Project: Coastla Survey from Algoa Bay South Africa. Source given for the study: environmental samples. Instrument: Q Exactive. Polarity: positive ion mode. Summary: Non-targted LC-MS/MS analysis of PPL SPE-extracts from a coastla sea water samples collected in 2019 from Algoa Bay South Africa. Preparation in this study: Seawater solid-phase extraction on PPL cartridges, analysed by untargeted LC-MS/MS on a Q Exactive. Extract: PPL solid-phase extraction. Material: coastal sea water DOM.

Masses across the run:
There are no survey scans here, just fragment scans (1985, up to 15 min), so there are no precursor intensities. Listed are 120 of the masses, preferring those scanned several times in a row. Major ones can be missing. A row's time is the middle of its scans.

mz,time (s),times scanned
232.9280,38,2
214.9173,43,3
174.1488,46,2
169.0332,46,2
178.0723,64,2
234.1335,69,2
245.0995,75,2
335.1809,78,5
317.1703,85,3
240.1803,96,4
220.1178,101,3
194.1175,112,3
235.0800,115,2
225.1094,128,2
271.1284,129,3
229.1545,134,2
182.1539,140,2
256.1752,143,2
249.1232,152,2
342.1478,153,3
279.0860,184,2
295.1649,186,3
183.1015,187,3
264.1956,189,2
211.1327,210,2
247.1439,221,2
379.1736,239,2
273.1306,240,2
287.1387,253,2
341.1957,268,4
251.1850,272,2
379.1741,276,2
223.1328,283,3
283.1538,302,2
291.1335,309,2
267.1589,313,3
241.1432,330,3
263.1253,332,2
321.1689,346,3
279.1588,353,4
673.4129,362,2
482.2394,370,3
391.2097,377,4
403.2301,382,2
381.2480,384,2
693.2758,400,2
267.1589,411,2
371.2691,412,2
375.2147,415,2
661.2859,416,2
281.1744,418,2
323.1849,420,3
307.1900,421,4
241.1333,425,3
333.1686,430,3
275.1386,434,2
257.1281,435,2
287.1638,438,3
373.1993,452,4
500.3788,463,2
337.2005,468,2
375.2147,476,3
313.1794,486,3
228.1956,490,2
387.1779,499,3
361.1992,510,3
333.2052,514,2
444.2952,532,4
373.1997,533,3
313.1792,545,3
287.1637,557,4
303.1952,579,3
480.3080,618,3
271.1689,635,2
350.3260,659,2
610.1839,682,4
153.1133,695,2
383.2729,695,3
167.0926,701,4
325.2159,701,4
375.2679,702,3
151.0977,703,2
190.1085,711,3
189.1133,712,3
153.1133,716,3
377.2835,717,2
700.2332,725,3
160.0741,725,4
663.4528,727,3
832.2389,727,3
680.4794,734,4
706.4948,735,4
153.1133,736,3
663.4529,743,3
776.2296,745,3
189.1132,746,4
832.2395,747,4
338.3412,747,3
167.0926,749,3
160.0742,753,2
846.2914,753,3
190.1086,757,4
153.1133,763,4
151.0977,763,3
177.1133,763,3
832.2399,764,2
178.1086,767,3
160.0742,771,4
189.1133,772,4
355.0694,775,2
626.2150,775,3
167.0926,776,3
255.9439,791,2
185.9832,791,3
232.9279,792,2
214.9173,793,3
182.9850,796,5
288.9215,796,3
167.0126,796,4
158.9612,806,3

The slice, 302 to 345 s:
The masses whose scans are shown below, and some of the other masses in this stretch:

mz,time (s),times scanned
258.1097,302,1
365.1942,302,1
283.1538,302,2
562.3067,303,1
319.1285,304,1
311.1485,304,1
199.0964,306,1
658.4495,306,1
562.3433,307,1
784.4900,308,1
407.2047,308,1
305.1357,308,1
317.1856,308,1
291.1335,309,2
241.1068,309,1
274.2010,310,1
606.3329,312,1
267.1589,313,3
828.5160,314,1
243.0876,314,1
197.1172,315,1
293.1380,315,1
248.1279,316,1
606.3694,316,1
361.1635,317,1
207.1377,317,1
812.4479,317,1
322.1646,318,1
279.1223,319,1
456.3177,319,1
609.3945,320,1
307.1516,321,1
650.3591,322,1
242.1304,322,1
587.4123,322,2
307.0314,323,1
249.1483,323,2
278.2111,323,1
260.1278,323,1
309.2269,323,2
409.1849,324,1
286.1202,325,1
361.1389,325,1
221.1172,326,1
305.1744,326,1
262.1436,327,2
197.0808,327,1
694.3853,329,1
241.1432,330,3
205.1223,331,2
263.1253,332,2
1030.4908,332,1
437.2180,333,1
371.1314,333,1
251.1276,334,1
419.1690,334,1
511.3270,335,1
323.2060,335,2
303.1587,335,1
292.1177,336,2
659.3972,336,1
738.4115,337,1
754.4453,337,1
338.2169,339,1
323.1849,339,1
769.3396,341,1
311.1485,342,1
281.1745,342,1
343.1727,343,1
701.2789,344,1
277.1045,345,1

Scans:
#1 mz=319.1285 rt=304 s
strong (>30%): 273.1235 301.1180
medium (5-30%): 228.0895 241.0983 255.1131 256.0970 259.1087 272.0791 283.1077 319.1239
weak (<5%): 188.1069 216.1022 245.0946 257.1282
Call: Ion C16H19N2O5+, likely [M+H]+ of C16H18N2O5; structure open. Confidence 0.89.
Assigned peaks:
301.1180 = C16H17N2O4+ (loss of H2O)
283.1077 = C16H15N2O3+ (loss of 2 H2O)
273.1235 = C15H17N2O3+ (loss of CH2O2)
259.1087 = C14H15N2O3+ (loss of C2H4O2)
257.1282 = C15H17N2O2+ (loss of CH2O3)
256.0970 = C15H14NO3+ (loss of CH5NO2)
255.1131 = C15H15N2O2+ (loss of CH2O2 + H2O)
241.0983 = C14H13N2O2+ (loss of C2H6O3)
216.1022 = C13H14NO2+ (loss of C3H5NO3)
188.1069 = C12H14NO+ (loss of C4H5NO4)

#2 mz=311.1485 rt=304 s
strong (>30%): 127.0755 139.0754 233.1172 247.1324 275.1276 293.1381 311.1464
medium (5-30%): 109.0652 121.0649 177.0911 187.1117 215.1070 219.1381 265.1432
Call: Ion C16H23O6+, likely [M+H]+ of C16H22O6; structure open. Confidence 0.93.
Assigned peaks:
311.1464 = precursor
293.1381 = C16H21O5+ (loss of H2O)
275.1276 = C16H19O4+ (loss of 2 H2O)
265.1432 = C15H21O4+ (loss of CH2O2)
247.1324 = C15H19O3+ (loss of CH2O2 + H2O)
233.1172 = C14H17O3+ (loss of C2H6O3)
219.1381 = C14H19O2+ (loss of C2H4O4)
215.1070 = C14H15O2+
187.1117 = C13H15O+ (loss of C3H8O5)
177.0911 = C11H13O2+ (loss of C5H10O4)
139.0754 = C8H11O2+ (loss of C8H12O4)
127.0755 = C7H11O2+ (loss of C9H12O4)
121.0649 = C8H9O+ (loss of C8H14O5)
109.0652 = C7H9O+

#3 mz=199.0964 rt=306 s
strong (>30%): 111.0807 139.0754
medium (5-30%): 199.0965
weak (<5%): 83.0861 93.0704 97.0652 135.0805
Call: Ion C10H15O4+, likely [M+H]+ of C10H14O4; structure open. Confidence 0.91.
Assigned peaks:
199.0965 = precursor
139.0754 = C8H11O2+ (loss of C2H4O2)
111.0807 = C7H11O+ (loss of C3H4O3)
83.0861 = C6H11+ (loss of C4H4O4)

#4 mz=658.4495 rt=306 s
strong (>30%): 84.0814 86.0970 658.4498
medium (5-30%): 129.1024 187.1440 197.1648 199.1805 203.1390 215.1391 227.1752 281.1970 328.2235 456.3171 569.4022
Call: Tentative composition C31H60N7O8+. Confidence 0.60.
Assigned peaks:
658.4498 = precursor
569.4022 = C28H53N6O6+ (loss of C3H7NO2)
456.3171 = C22H42N5O5+
328.2235 = C16H30N3O4+
227.1752 = C12H23N2O2+
215.1391 = C10H19N2O3+
203.1390 = C9H19N2O3+
199.1805 = C11H23N2O+
197.1648 = C11H21N2O+
187.1440 = C9H19N2O2+
129.1024 = C6H13N2O+
86.0970 = C5H12N+
84.0814 = C5H10N+

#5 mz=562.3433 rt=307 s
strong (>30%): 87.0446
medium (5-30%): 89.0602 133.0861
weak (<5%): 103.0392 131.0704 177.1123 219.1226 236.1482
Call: Ion C24H52NO13+, likely [M+NH4]+ of C24H48O13; structure open. Confidence 0.99. Class: Organooxygen compounds.
Assigned peaks:
177.1123 = C8H17O4+
133.0861 = C6H13O3+
131.0704 = C6H11O3+
89.0602 = C4H9O2+
87.0446 = C4H7O2+
Possible structures for C24H48O13 [M+NH4]+ (probability):
CC(=O)OCCOCCOCCOCCOCCOCCOCCOCCOCCOCCOCCO (in silico), p=0.22
something else, p=0.78

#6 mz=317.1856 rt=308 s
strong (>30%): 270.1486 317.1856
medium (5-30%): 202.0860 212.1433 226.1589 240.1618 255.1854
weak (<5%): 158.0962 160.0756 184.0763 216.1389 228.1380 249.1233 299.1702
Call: Ion C18H25N2O3+, likely [M+H]+ of C18H24N2O3; structure open. Confidence 0.98.
Assigned peaks:
317.1856 = precursor
270.1486 = C17H20NO2+ (loss of CH5NO)
255.1854 = C17H23N2+ (loss of CH2O3)
249.1233 = C13H17N2O3+ (loss of C5H8)
240.1618 = C16H20N2+•
228.1380 = C15H18NO+ (loss of C3H7NO2)
226.1589 = C16H20N+ (loss of C2H5NO3)
216.1389 = C14H18NO+ (loss of C4H7NO2)
212.1433 = C15H18N+ (loss of C3H7NO3)
202.0860 = C12H12NO2+ (loss of C6H13NO)
184.0763 = C12H10NO+ (loss of C6H15NO2)
160.0756 = C10H10NO+ (loss of C8H15NO2)
158.0962 = C11H12N+ (loss of C7H13NO3)

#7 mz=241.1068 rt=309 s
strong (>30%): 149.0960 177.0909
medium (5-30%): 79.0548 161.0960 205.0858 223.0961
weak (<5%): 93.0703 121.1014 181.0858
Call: Ion C12H17O5+, likely [M+H]+ of C12H16O5; structure open. Confidence 0.95.
Assigned peaks:
223.0961 = C12H15O4+ (loss of H2O)
205.0858 = C12H13O3+ (loss of 2 H2O)
181.0858 = C10H13O3+ (loss of C2H4O2)
177.0909 = C11H13O2+ (loss of CH2O2 + H2O)
161.0960 = C11H13O+ (loss of CH4O4)
149.0960 = C10H13O+ (loss of C2H4O4)
79.0548 = C6H7+ (loss of C6H10O5)
Possible structures for C12H16O5 [M+H]+ (probability):
2-carboxyethyl-5-furanpentanoic acid, O=C(O)CCCCc1ccc(CCC(=O)O)o1, p=0.17
CMPF, CCCc1oc(CCC(=O)O)c(C(=O)O)c1C, p=0.11
CC12CC3CCCC4CC(=O)OC(O1)C43OO2, p=0.04
something else, p=0.68

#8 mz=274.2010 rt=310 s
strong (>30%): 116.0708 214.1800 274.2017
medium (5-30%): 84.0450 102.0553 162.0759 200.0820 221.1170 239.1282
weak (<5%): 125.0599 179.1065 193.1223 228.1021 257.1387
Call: Ion C14H28NO4+, likely [M+H]+ of C14H27NO4; structure open. Confidence 0.96. Class: Carboxylic acids and derivatives.
Assigned peaks:
274.2017 = precursor
214.1800 = C12H24NO2+ (loss of C2H4O2)
193.1223 = C12H17O2+
162.0759 = C6H12NO4+ (loss of C8H16)
125.0599 = C7H9O2+
116.0708 = C5H10NO2+ (loss of C9H18O2)
102.0553 = C4H8NO2+ (loss of C10H20O2)
84.0450 = C4H6NO+ (loss of C10H22O3)
Possible structures for C14H27NO4 [M+H]+ (probability):
3-[2-carboxyethyl(octyl)amino]propanoic acid, CCCCCCCCN(CCC(=O)O)CCC(=O)O, p=0.29
3-[2-carboxyethyl(2-ethylhexyl)amino]propanoic acid, CCCCC(CC)CN(CCC(=O)O)CCC(=O)O, p=0.18
something else, p=0.53

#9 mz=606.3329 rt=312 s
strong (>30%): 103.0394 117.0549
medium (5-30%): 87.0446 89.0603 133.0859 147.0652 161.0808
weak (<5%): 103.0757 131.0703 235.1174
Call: Likely COC(=O)COCCOCCOCCOCCOCCOCCOCCOCCOCCOCCOCC(=O)O (C25H48O15, [M+NH4]+). Confidence 0.71. Class: Carboxylic acids and derivatives.
Assigned peaks:
161.0808 = C7H13O4+ (*CCOCCOCC(=O)OC)
147.0652 = C6H11O4+
133.0859 = C6H13O3+
117.0549 = C5H9O3+ (*CCOCC(=O)OC)
103.0757 = C5H11O2+
103.0394 = C4H7O3+
89.0603 = C4H9O2+
87.0446 = C4H7O2+
Possible structures for C25H48O15 [M+NH4]+ (probability):
COC(=O)COCCOCCOCCOCCOCCOCCOCCOCCOCCOCCOCC(=O)O, p=0.71
something else, p=0.29

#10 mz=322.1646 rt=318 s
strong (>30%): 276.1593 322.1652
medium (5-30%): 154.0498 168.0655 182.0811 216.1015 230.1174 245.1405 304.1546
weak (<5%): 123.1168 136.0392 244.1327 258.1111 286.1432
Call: Ion C17H24NO5+, likely [M+H]+ of C17H23NO5; structure open. Confidence 0.98.
Assigned peaks:
322.1652 = precursor
304.1546 = C17H22NO4+ (loss of H2O)
286.1432 = C17H20NO3+ (loss of 2 H2O)
276.1593 = C16H22NO3+ (loss of CH2O2)
244.1327 = C15H18NO2+ (loss of C2H6O3)
230.1174 = C14H16NO2+ (loss of C3H8O3)
216.1015 = C13H14NO2+ (loss of C4H10O3)
182.0811 = C9H12NO3+ (loss of C8H12O2)
168.0655 = C8H10NO3+ (loss of C9H14O2)
154.0498 = C7H8NO3+ (loss of C10H16O2)
136.0392 = C7H6NO2+ (loss of C10H18O3)
123.1168 = C9H15+ (loss of C8H9NO5)

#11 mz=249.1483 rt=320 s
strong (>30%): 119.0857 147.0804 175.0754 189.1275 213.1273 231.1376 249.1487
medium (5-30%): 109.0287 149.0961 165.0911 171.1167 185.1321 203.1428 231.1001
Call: Ion formula C15H21O3+; adduct and structure open. Confidence 1.00.
Assigned peaks:
249.1487 = precursor
231.1376 = C15H19O2+ (loss of H2O)
213.1273 = C15H17O+ (loss of 2 H2O)
203.1428 = C14H19O+ (loss of CH2O2)
189.1275 = C13H17O+ (loss of C2H4O2)
185.1321 = C14H17+ (loss of CH2O2 + H2O)
175.0754 = C11H11O2+ (loss of C4H10O)
171.1167 = C13H15+ (loss of C2H6O3)
165.0911 = C10H13O2+ (loss of C5H8O)
149.0961 = C10H13O+ (loss of C5H8O2)
147.0804 = C10H11O+ (loss of C5H10O2)
119.0857 = C9H11+ (loss of C6H10O3)
109.0287 = C6H5O2+ (loss of C9H16O)

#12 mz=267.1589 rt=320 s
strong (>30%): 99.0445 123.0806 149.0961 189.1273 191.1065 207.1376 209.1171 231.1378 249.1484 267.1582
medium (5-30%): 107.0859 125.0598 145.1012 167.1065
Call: Ion formula C15H23O4+; adduct and structure open. Confidence 1.00.
Assigned peaks:
267.1582 = precursor
249.1484 = C15H21O3+ (loss of H2O)
231.1378 = C15H19O2+ (loss of 2 H2O)
209.1171 = C12H17O3+ (loss of C3H6O)
207.1376 = C13H19O2+ (loss of C2H4O2)
191.1065 = C12H15O2+ (loss of C3H8O2)
189.1273 = C13H17O+ (loss of C2H6O3)
167.1065 = C10H15O2+ (loss of C5H8O2)
149.0961 = C10H13O+ (loss of C5H10O3)
145.1012 = C11H13+ (loss of C4H10O4)
125.0598 = C7H9O2+ (loss of C8H14O2)
123.0806 = C8H11O+ (loss of C7H12O3)
107.0859 = C8H11+ (loss of C7H12O4)
99.0445 = C5H7O2+ (loss of C10H16O2)

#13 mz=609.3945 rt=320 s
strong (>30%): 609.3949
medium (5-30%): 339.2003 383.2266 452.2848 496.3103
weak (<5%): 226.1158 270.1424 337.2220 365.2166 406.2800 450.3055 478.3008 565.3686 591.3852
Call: Tentative composition C28H54N6NaO7+. Confidence 0.64.
Assigned peaks:
609.3949 = precursor
591.3852 = C28H52N6NaO6+ (loss of H2O)
565.3686 = C26H50N6NaO6+ (loss of C2H4O)
496.3103 = C22H43N5NaO6+ (loss of C6H11NO)
478.3008 = C22H41N5NaO5+ (loss of C6H13NO2)
452.2848 = C20H39N5NaO5+ (loss of C8H15NO2)
450.3055 = C21H41N5NaO4+ (loss of C7H13NO3)
365.2166 = C16H30N4NaO4+
270.1424 = C10H21N3NaO4+

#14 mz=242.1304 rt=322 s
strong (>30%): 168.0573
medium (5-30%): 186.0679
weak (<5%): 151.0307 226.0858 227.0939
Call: C13H20ClNO, seen as [M+H]+; assigned to threo-Dihydrobupropion, CC(NC(C)(C)C)C(O)c1cccc(Cl)c1. Confidence 0.93. Class: Benzene and substituted derivatives.
Assigned peaks:
186.0679 = C9H13ClNO+ (*NC(C)C(O)c1cccc(Cl)c1)
168.0573 = C9H11ClN+ (loss of C4H10O)
Possible structures for C13H20ClNO [M+H]+ (probability):
threo-Dihydrobupropion, CC(NC(C)(C)C)C(O)c1cccc(Cl)c1, p=0.93
something else, p=0.07

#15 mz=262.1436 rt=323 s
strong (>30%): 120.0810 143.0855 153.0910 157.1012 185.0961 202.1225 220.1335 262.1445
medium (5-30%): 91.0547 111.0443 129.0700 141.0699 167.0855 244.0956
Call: Ion formula C15H20NO3+; adduct and structure open. Confidence 1.00.
Assigned peaks:
262.1445 = precursor
220.1335 = C13H18NO2+ (loss of C2H2O)
202.1225 = C13H16NO+ (loss of C2H4O2)
185.0961 = C13H13O+ (loss of C2H7NO2)
167.0855 = C13H11+
157.1012 = C12H13+ (loss of C3H7NO3)
153.0910 = C9H13O2+ (loss of C6H7NO)
143.0855 = C11H11+ (loss of C4H9NO3)
141.0699 = C11H9+ (loss of C4H11NO3)
129.0700 = C10H9+ (loss of C5H11NO3)
120.0810 = C8H10N+ (loss of C7H10O3)
111.0443 = C6H7O2+ (loss of C9H13NO)
91.0547 = C7H7+ (loss of C8H13NO3)

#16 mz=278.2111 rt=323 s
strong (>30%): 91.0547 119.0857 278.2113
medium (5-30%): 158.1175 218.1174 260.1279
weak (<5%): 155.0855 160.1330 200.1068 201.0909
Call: Ion formula C17H28NO2+; adduct and structure open. Confidence 1.00.
Assigned peaks:
278.2113 = precursor
158.1175 = C8H16NO2+ (loss of C9H12)
119.0857 = C9H11+ (loss of C8H17NO2)
91.0547 = C7H7+ (loss of C10H21NO2)
Possible structures for C17H28NO2 [M]+ (probability):
CCc1ccc(C[N+](C)(C)CCCCCC(=O)O)cc1 (in silico), p=0.15
something else, p=0.85

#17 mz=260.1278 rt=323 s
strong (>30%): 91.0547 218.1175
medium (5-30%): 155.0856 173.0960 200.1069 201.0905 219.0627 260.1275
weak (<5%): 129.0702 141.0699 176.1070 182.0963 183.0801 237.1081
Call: Ion formula C15H18NO3+; adduct and structure open. Confidence 0.99.
Assigned peaks:
260.1275 = precursor
218.1175 = C13H16NO2+ (loss of C2H2O)
201.0905 = C13H13O2+ (loss of C2H5NO)
200.1069 = C13H14NO+ (loss of C2H4O2)
183.0801 = C13H11O+ (loss of C2H7NO2)
176.1070 = C11H14NO+ (loss of C4H4O2)
173.0960 = C12H13O+ (loss of C3H5NO2)
155.0856 = C12H11+ (loss of C3H7NO3)
91.0547 = C7H7+ (loss of C8H11NO3)

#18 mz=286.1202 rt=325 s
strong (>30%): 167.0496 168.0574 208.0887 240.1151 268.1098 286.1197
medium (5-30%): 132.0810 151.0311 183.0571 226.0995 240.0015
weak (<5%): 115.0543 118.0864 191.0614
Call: Ion C14H21ClNO3+, likely [M+H]+ of C14H20ClNO3; structure open. Confidence 0.99. Class: Carboxylic acids and derivatives.
Assigned peaks:
286.1197 = precursor
268.1098 = C14H19ClNO2+ (loss of H2O)
240.1151 = C13H19ClNO+ (loss of CH2O2)
226.0995 = C12H17ClNO+ (loss of C2H4O2)
208.0887 = C12H15ClN+ (loss of C2H6O3)
183.0571 = C10H12ClO+ (loss of C4H9NO2)
168.0574 = C9H11ClN+ (loss of C5H10O3)
167.0496 = C9H10ClN+•
151.0311 = C9H8Cl+ (loss of C5H13NO3)
132.0810 = C9H10N+ (loss of C5H11ClO3)
118.0864 = C5H12NO2+ (loss of C9H9ClO)
115.0543 = C9H7+

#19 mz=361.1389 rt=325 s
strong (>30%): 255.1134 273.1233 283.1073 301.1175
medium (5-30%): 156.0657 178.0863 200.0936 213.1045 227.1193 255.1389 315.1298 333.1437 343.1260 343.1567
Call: Ion C18H21N2O6+, likely [M+H]+ of C18H20N2O6; structure open. Confidence 0.93.
Assigned peaks:
283.1073 = C16H15N2O3+ (loss of C2H6O3)
273.1233 = C15H17N2O3+ (loss of C3H4O3)
255.1389 = C17H19O2+ (loss of CH2N2O4)
255.1134 = C15H15N2O2+ (loss of C3H6O4)
178.0863 = C10H12NO2+ (loss of C8H9NO4)
156.0657 = C7H10NO3+
Possible structures for C18H20N2O6 [M+H]+ (probability):
CC1=C(CCC(=O)O)C(=Cc2[nH]c(C=O)c(C)c2CCC(=O)O)NC1=O (in silico), p=0.09
Cc1c(-c2[nH]c(C=O)c(CCC(=O)O)c2C)[nH]c(C=O)c1CCC(=O)O (in silico), p=0.03
Cc1c(C=O)[nH]c(-c2[nH]c(C=O)c(C)c2CCC(=O)O)c1CCC(=O)O (in silico), p=0.03
something else, p=0.85

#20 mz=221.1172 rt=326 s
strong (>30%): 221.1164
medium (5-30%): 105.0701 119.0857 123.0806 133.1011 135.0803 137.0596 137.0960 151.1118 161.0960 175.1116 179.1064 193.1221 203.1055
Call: Ion formula C13H17O3+; adduct and structure open. Confidence 1.00.
Assigned peaks:
221.1164 = precursor
193.1221 = C12H17O2+ (loss of CO)
179.1064 = C11H15O2+ (loss of C2H2O)
175.1116 = C12H15O+ (loss of CH2O2)
161.0960 = C11H13O+ (loss of C2H4O2)
151.1118 = C10H15O+ (loss of C3H2O2)
137.0960 = C9H13O+ (loss of C4H4O2)
137.0596 = C8H9O2+ (loss of C5H8O)
135.0803 = C9H11O+ (loss of C4H6O2)
133.1011 = C10H13+ (loss of C3H4O3)
123.0806 = C8H11O+ (loss of C5H6O2)
119.0857 = C9H11+ (loss of C4H6O3)
105.0701 = C8H9+ (loss of C5H8O3)

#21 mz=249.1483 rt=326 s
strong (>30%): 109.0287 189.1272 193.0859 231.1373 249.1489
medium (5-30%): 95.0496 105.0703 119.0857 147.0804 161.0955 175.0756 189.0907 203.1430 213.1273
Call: Ion C15H21O3+, likely [M+H]+ of C15H20O3; structure open. Confidence 0.81. Class: Prenol lipids.
Assigned peaks:
249.1489 = precursor
213.1273 = C15H17O+ (loss of 2 H2O)
203.1430 = C14H19O+ (loss of CH2O2)
193.0859 = C11H13O3+ (loss of C4H8)
189.1272 = C13H17O+ (loss of C2H4O2)
189.0907 = C12H13O2+ (loss of C3H8O)
175.0756 = C11H11O2+ (loss of C4H10O)
161.0955 = C11H13O+ (loss of C4H8O2)
147.0804 = C10H11O+ (loss of C5H10O2)
119.0857 = C9H11+ (loss of C6H10O3)
109.0287 = C6H5O2+ (loss of C9H16O)
105.0703 = C8H9+ (loss of C7H12O3)
95.0496 = C6H7O+ (loss of C9H14O2)

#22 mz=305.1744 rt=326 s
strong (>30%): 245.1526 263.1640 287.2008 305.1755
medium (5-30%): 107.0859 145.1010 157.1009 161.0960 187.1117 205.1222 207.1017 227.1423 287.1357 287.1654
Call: Ion formula C18H25O4+; adduct and structure open. Confidence 1.00.
Assigned peaks:
305.1755 = precursor
287.1654 = C18H23O3+ (loss of H2O)
263.1640 = C16H23O3+ (loss of C2H2O)
207.1017 = C12H15O3+ (loss of C6H10O)
205.1222 = C13H17O2+ (loss of C5H8O2)
187.1117 = C13H15O+ (loss of C5H10O3)
161.0960 = C11H13O+ (loss of C7H12O3)
157.1009 = C12H13+ (loss of C6H12O4)
145.1010 = C11H13+ (loss of C7H12O4)
107.0859 = C8H11+ (loss of C10H14O4)

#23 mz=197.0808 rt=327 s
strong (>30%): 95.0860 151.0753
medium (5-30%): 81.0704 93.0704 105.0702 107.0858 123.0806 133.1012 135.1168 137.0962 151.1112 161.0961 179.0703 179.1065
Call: Ion formula C10H13O4+; adduct and structure open. May be an in-source fragment. Confidence 1.00.
Assigned peaks:
179.0703 = C10H11O3+ (loss of H2O)
151.0753 = C9H11O2+ (loss of CH2O2)
123.0806 = C8H11O+ (loss of C2H2O3)
107.0858 = C8H11+ (loss of C2H2O4)
105.0702 = C8H9+ (loss of C2H4O4)
95.0860 = C7H11+ (loss of C3H2O4)
93.0704 = C7H9+ (loss of C3H4O4)
81.0704 = C6H9+ (loss of C4H4O4)

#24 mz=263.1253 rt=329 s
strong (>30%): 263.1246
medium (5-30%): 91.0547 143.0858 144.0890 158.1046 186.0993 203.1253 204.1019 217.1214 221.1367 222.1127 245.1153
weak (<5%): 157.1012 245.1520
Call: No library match. No formula scored well. Losses from the precursor: H2O to 245.1153, CH2O2 to 217.1214. Small ions: 91.0547 C7H7+. Commonly read as 91.0547 (benzyl or tropylium), though other structures fit.

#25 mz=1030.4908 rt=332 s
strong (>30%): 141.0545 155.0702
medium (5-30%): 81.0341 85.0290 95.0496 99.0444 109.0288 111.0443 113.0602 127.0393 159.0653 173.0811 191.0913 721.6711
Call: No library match. No formula scored well. Small ions: 155.0702 C8H11O3+, 141.0545 C7H9O3+, 127.0393 C6H7O3+, 113.0602 C6H9O2+, 111.0443 C6H7O2+, 109.0288 C6H5O2+, 99.0444 C5H7O2+, 95.0496 C6H7O+, 85.0290 C4H5O2+, 81.0341 C5H5O+.

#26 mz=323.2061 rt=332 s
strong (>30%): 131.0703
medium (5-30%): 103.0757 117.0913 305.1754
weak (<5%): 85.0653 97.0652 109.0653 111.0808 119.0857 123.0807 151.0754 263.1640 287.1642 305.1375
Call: Tentative composition C15H31O7+. Confidence 0.59.
Assigned peaks:
131.0703 = C6H11O3+ (loss of C9H20O4)
117.0913 = C6H13O2+
103.0757 = C5H11O2+

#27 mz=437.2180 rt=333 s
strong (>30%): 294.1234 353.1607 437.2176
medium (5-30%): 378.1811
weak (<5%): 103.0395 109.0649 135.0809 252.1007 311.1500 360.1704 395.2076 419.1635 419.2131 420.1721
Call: Ion C24H29N4O4+, likely [M+H]+ of C24H28N4O4; structure open. Confidence 0.75.
Assigned peaks:
437.2176 = precursor
395.2076 = C22H27N4O3+ (loss of C2H2O)
378.1811 = C22H24N3O3+ (loss of C2H5NO)
360.1704 = C22H22N3O2+ (loss of C2H7NO2)
353.1607 = C19H21N4O3+ (loss of C5H8O)
311.1500 = C17H19N4O2+ (loss of C7H10O2)
294.1234 = C17H16N3O2+ (loss of C7H13NO2)
103.0395 = C4H7O3+

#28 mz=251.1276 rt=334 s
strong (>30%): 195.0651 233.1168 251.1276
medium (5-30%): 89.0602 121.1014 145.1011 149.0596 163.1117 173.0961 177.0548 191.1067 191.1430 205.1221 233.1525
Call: Ion formula C14H19O4+; adduct and structure open. Confidence 1.00.
Assigned peaks:
251.1276 = precursor
233.1168 = C14H17O3+ (loss of H2O)
205.1221 = C13H17O2+ (loss of CH2O2)
195.0651 = C10H11O4+ (loss of C4H8)
191.1067 = C12H15O2+ (loss of C2H4O2)
177.0548 = C10H9O3+ (loss of C4H10O)
173.0961 = C12H13O+ (loss of C2H6O3)
163.1117 = C11H15O+ (loss of C3H4O3)
149.0596 = C9H9O2+ (loss of C5H10O2)
145.1011 = C11H13+ (loss of C3H6O4)
121.1014 = C9H13+ (loss of C5H6O4)

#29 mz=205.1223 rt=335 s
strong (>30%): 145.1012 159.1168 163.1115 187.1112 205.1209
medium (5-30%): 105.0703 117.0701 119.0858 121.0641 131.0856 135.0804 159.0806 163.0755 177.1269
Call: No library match. Candidate ion formulas, none certain: C13H17O2+ 0.93. Under C13H17O2+: peaks explained: 187.1112 C13H15O+, 177.1269 C12H17O+, 163.1115 C11H15O+, 163.0755 C10H11O2+, 159.1168 C12H15+, 159.0806 C11H11O+, 145.1012 C11H13+, 135.0804 C9H11O+, 131.0856 C10H11+, 121.0641 C8H9O+, 119.0858 C9H11+, 117.0701 C9H9+, 105.0703 C8H9+. Losses from the precursor: H2O to 187.1112, C2H2O to 163.1115, CH2O2 to 159.1168, C2H4O2 to 145.1012.

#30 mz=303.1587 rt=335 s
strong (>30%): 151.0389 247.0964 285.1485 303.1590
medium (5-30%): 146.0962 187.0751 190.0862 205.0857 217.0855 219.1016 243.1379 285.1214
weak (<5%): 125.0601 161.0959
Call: Ion formula C18H23O4+; adduct and structure open. Confidence 0.99.
Assigned peaks:
303.1590 = precursor
285.1485 = C18H21O3+ (loss of H2O)
247.0964 = C14H15O4+ (loss of C4H8)
243.1379 = C16H19O2+ (loss of C2H4O2)
219.1016 = C13H15O3+ (loss of C5H8O)
217.0855 = C13H13O3+ (loss of C5H10O)
205.0857 = C12H13O3+ (loss of C6H10O)
187.0751 = C12H11O2+ (loss of C6H12O2)
161.0959 = C11H13O+ (loss of C7H10O3)
151.0389 = C8H7O3+ (loss of C10H16O)
125.0601 = C7H9O2+ (loss of C11H14O2)

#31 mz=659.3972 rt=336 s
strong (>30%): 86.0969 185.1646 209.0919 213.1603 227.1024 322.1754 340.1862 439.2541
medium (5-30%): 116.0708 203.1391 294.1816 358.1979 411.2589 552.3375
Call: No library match. No formula scored well. Small ions: 116.0708 C5H10NO2+, 86.0969 C5H12N+. Commonly read as 86.0969 (leucine or isoleucine immonium), though other structures fit.

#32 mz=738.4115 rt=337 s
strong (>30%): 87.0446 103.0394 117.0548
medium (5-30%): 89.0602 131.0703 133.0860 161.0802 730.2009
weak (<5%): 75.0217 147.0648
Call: [M+NH4]+ of C31H60O18; best candidate, uncertain: COC(=O)COCCOCCOCCOCCOCCOCCOCCOCCOCCOCCOCCOCCOCCOCC(=O)O. Confidence 0.54. Class: Carboxylic acids and derivatives.
Assigned peaks:
161.0802 = C7H13O4+
147.0648 = C6H11O4+
133.0860 = C6H13O3+
131.0703 = C6H11O3+
117.0548 = C5H9O3+
103.0394 = C4H7O3+
89.0602 = C4H9O2+
87.0446 = C4H7O2+
Possible structures for C31H60O18 [M+NH4]+ (probability):
COC(=O)COCCOCCOCCOCCOCCOCCOCCOCCOCCOCCOCCOCCOCCOCC(=O)O, p=0.54
something else, p=0.46

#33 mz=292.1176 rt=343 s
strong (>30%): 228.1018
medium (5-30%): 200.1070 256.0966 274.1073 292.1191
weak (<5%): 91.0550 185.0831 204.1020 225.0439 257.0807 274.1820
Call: Ion C15H18NO5+, likely [M+H]+ of C15H17NO5; structure open. Confidence 0.84.
Assigned peaks:
292.1191 = precursor
274.1073 = C15H16NO4+ (loss of H2O)
256.0966 = C15H14NO3+ (loss of 2 H2O)
228.1018 = C14H14NO2+ (loss of CH2O2 + H2O)
200.1070 = C13H14NO+ (loss of C2H4O4)

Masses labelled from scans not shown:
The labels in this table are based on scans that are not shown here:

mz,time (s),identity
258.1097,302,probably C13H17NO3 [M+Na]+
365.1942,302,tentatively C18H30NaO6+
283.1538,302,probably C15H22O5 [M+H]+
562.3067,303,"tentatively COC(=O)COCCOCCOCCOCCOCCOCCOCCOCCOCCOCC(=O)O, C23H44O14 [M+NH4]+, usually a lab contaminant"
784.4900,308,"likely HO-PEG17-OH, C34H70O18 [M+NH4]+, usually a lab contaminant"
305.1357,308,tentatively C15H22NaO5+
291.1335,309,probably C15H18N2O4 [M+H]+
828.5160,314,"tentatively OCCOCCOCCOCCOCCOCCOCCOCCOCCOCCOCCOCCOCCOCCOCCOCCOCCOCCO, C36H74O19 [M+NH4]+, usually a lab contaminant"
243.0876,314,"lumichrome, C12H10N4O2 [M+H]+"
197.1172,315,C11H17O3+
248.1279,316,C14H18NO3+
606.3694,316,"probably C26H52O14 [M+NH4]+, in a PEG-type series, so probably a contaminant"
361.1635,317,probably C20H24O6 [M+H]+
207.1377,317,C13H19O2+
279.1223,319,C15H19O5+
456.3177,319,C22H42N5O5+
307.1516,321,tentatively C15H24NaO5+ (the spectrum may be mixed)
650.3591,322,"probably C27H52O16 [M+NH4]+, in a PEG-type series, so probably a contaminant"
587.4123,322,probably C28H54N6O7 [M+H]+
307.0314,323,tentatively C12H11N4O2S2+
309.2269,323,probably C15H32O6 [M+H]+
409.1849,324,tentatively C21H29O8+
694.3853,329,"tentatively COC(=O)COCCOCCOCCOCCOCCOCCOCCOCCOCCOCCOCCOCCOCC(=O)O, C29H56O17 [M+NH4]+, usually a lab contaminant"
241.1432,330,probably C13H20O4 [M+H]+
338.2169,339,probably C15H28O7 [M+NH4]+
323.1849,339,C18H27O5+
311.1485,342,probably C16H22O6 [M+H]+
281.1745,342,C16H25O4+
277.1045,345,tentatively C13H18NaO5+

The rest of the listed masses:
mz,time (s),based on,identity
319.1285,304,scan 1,probably C16H18N2O5 [M+H]+
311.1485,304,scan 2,probably C16H22O6 [M+H]+
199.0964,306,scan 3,probably C10H14O4 [M+H]+
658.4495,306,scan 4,tentatively C31H60N7O8+
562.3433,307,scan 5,"probably C24H48O13 [M+NH4]+, in a PEG-type series, so probably a contaminant"
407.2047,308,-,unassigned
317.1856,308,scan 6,probably C18H24N2O3 [M+H]+
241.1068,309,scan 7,probably C12H16O5 [M+H]+
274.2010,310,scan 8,probably C14H27NO4 [M+H]+
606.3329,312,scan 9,"likely COC(=O)COCCOCCOCCOCCOCCOCCOCCOCCOCCOCCOCC(=O)O, C25H48O15 [M+NH4]+, usually a lab contaminant"
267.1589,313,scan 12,C15H23O4+
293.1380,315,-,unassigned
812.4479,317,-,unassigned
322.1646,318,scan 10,probably C17H23NO5 [M+H]+
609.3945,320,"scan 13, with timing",probably [M+Na]+ of the molecule that gives 587.4123 (C28H54N6O7)
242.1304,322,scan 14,"threo-Dihydrobupropion, C13H20ClNO [M+H]+"
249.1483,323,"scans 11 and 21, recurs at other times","probably C15H20O3 [M+H]+ (perhaps background, or a peak's tail)"
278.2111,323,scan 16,C17H28NO2+
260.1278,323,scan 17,C15H18NO3+
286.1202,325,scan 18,probably C14H20ClNO3 [M+H]+
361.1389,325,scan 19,probably C18H20N2O6 [M+H]+
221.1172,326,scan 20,C13H17O3+
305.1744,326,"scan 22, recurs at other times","C18H25O4+ (perhaps background, or a peak's tail)"
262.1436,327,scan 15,C15H20NO3+
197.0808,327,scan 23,C10H13O4+
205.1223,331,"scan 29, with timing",probably [M+H-2H2O]+ of the molecule that gives 241.1432 (C13H20O4)
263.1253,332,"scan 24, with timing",probably [M+Na]+ of the molecule that gives 241.1432 (C13H20O4)
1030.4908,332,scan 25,unassigned
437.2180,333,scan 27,probably C24H28N4O4 [M+H]+
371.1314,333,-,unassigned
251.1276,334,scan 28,C14H19O4+
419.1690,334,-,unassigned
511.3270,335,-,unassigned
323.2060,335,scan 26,tentatively C15H31O7+
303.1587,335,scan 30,C18H23O4+
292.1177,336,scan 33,probably C15H17NO5 [M+H]+
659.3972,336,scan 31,unassigned
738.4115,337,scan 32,"tentatively COC(=O)COCCOCCOCCOCCOCCOCCOCCOCCOCCOCCOCCOCCOCCOCC(=O)O, C31H60O18 [M+NH4]+, usually a lab contaminant"
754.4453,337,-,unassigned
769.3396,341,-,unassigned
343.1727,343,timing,probably [M+Na]+ of the molecule that gives 338.2169 (C15H28O7)
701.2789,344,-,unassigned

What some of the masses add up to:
- At 322 s, 2 masses probably come from one molecule, C28H54N6O7: 587.4123 [M+H]+ and 609.3945 [M+Na]+.
- At 330 s, 3 masses probably come from one molecule, C13H20O4: 241.1432 [M+H]+, 263.1253 [M+Na]+ and 205.1223 [M+H-2H2O]+.
- At 339 s, 2 masses probably come from one molecule, C15H28O7: 338.2169 [M+NH4]+ and 343.1727 [M+Na]+.